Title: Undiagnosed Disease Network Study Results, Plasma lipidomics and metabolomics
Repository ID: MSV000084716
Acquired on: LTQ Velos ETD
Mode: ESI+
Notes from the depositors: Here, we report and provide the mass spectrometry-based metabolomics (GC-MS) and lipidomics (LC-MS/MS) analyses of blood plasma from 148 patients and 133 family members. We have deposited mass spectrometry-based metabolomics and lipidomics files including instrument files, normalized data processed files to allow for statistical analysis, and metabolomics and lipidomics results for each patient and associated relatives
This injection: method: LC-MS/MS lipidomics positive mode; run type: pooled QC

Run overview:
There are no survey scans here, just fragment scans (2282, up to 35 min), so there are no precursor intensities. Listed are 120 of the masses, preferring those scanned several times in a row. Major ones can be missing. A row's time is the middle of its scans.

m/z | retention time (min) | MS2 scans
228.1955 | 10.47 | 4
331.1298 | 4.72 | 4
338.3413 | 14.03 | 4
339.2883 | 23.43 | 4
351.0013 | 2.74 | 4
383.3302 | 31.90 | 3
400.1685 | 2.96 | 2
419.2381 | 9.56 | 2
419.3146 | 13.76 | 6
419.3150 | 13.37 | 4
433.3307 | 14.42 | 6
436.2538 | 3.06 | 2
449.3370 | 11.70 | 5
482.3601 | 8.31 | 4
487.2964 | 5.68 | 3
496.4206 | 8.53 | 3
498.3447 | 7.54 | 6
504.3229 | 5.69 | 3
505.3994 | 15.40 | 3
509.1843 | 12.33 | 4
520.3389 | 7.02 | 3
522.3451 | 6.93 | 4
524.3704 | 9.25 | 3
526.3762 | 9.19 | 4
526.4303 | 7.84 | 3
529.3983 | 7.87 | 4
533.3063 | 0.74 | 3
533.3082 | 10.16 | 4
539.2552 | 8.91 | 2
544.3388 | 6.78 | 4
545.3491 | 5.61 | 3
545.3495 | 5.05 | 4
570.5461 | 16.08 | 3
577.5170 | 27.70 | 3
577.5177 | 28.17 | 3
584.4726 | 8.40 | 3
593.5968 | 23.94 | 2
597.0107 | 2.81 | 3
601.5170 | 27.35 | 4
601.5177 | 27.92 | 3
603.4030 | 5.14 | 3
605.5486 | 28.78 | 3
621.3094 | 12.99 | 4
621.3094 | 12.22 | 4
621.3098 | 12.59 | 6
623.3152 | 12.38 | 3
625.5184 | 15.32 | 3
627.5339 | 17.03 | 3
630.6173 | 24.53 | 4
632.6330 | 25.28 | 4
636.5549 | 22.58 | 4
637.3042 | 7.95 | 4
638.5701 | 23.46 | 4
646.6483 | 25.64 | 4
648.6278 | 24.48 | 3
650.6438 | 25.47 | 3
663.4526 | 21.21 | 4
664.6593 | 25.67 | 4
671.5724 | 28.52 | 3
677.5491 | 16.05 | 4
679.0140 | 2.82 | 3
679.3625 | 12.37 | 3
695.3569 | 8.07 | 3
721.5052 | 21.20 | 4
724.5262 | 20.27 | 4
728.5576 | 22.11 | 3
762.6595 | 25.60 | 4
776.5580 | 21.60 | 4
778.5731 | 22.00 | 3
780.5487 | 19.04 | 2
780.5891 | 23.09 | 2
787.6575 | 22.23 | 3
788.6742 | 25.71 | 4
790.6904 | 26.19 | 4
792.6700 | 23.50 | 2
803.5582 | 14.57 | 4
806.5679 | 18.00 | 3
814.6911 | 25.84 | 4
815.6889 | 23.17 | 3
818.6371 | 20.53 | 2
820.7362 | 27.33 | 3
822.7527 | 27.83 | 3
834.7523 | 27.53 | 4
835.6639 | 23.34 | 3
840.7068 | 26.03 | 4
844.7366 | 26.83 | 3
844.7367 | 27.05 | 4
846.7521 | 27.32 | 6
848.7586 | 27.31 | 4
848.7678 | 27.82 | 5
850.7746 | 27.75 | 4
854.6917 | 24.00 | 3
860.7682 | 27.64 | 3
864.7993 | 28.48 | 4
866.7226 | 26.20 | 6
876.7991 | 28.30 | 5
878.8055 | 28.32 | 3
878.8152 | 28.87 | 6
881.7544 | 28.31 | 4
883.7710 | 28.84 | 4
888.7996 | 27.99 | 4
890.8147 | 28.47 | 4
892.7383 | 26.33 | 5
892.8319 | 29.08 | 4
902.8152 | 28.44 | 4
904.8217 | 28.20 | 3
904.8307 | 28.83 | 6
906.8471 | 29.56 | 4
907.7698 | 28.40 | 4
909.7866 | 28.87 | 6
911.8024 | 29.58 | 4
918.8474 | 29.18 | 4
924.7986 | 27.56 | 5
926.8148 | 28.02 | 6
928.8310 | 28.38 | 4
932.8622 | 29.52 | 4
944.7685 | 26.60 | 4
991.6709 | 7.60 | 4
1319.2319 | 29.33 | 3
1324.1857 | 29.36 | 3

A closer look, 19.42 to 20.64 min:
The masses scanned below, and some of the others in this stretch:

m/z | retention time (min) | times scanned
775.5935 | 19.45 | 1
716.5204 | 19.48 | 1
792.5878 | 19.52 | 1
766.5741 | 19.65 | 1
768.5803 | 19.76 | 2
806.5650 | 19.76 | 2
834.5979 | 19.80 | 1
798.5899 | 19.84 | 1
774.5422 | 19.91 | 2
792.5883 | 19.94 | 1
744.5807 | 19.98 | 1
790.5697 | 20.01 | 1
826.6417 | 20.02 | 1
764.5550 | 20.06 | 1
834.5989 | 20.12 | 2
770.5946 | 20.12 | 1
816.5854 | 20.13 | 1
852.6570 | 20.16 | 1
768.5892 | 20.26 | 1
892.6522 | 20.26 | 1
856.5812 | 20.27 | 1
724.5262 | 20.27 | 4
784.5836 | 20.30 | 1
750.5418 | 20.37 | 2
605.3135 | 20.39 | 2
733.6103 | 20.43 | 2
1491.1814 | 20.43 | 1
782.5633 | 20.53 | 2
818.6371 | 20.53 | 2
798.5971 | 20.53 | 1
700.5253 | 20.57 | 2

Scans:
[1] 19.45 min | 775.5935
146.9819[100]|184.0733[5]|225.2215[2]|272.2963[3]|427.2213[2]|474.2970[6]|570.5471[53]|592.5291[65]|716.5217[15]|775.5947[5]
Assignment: Ion formula probably C42H84N2O8P+. This scan alone may not settle the call.

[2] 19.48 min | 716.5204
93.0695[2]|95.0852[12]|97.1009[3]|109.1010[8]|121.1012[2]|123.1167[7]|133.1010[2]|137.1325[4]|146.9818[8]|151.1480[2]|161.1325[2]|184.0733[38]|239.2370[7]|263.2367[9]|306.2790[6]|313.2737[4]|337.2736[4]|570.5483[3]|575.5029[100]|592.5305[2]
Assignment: The ion is C39H75NO8P+. Likely class: Glycerophospholipids.

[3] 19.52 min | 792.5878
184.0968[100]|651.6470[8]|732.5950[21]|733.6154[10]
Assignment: Ion formula probably C46H83NO7P+.

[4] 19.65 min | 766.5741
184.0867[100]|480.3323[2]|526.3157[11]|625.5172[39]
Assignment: Ion formula probably C44H81NO7P+. This scan alone may not settle the call.

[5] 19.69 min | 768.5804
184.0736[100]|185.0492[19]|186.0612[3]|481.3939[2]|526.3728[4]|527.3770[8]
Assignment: Ion formula probably C44H81NO7P+. What was isolated is the M+2 isotope of that ion.

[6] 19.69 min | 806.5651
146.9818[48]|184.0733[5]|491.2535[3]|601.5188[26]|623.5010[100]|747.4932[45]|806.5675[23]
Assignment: Likely the lipid PC 36:3 (C44H82NO8P, [M+Na]+).

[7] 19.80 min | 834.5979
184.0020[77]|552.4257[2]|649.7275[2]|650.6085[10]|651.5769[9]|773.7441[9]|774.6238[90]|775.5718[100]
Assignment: Ion formula probably C48H85NO8P+.

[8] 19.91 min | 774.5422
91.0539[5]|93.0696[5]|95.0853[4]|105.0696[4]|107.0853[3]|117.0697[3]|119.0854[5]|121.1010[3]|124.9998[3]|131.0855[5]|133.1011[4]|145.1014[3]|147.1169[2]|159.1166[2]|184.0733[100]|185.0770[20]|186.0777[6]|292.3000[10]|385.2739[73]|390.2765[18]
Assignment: The ion is C45H77NO7P+.

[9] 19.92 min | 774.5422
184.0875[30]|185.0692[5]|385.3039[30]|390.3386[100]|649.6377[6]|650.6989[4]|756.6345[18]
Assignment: Ion formula probably C45H77NO7P+. This scan alone may not settle the call.

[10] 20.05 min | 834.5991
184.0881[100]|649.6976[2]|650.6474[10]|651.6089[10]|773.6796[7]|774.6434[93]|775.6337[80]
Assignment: C48H85NO8P+; most likely C48H84NO8P as [M+H]+. No structure assigned.

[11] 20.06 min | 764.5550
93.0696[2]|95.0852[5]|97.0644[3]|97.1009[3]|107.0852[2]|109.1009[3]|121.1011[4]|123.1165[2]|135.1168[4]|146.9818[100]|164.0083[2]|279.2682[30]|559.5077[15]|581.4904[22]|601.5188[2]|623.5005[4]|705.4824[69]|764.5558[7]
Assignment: C42H80NNaO7P+; most likely C42H80NO7P as [M+Na]+. No structure assigned.

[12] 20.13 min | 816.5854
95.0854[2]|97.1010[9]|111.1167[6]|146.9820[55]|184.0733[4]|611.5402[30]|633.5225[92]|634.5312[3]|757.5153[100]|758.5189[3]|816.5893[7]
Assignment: C46H84NNaO7P+; most likely C46H84NO7P as [M+Na]+. No structure assigned. Likely class: Glycerophospholipids.

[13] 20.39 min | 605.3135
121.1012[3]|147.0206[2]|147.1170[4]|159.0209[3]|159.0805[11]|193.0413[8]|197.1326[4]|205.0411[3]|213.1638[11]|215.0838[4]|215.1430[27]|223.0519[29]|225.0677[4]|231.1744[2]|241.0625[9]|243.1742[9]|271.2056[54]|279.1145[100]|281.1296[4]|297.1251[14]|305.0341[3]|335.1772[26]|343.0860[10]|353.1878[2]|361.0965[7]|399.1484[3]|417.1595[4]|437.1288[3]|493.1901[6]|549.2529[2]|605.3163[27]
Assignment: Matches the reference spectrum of Bis (2,4-di-tert-butylphenyl) pentaerythritol diphosphite. Formula C33H50O6P2, ion [M+H]+, structure CC(C)(C)c1ccc(OP2OCC3(CO2)COP(Oc2ccc(C(C)(C)C)cc2C(C)(C)C)OC3)c(C(C)(C)C)c1.

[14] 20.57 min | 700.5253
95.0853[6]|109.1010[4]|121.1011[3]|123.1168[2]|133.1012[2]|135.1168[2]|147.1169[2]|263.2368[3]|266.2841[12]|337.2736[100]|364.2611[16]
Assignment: C39H74NO7P, seen as [M+H]+: PE O-34:3. Only the total of carbons and double bonds is known.

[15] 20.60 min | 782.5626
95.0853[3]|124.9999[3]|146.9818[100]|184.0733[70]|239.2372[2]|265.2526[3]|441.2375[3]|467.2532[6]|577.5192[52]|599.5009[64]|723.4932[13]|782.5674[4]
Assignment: [M+Na]+ of PC 34:1, C42H82NO8P.

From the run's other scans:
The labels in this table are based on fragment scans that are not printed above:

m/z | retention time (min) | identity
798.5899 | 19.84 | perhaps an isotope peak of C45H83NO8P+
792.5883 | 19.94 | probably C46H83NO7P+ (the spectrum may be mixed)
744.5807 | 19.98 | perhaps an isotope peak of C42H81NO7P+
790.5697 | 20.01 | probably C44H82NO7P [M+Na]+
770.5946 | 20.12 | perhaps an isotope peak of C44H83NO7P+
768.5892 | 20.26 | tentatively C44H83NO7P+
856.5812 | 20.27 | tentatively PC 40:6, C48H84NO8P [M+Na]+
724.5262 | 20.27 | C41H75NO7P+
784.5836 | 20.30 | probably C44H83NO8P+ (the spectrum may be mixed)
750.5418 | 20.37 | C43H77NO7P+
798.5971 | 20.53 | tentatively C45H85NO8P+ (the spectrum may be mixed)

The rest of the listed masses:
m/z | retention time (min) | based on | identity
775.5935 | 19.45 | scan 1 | tentatively C42H84N2O8P+
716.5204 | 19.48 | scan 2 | C39H75NO8P+
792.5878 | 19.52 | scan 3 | tentatively C46H83NO7P+
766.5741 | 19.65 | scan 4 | tentatively C44H81NO7P+
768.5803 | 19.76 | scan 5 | perhaps an isotope peak of C44H81NO7P+
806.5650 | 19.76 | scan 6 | likely PC 36:3, C44H82NO8P [M+Na]+
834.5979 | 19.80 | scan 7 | tentatively C48H85NO8P+
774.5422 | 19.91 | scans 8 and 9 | C45H77NO7P+
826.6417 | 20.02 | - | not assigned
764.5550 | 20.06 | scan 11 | probably C42H80NO7P [M+Na]+
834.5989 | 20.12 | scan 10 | probably C48H84NO8P [M+H]+
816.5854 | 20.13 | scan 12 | probably C46H84NO7P [M+Na]+
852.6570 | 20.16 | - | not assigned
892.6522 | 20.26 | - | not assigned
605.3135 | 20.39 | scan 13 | putatively Bis (2,4-di-tert-butylphenyl) pentaerythritol diphosphite, C33H50O6P2 [M+H]+, usually a lab contaminant
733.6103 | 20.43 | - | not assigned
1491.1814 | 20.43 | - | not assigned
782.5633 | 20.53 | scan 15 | PC 34:1, C42H82NO8P [M+Na]+
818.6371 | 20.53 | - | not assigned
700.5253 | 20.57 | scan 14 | putatively PE O-34:3, C39H74NO7P [M+H]+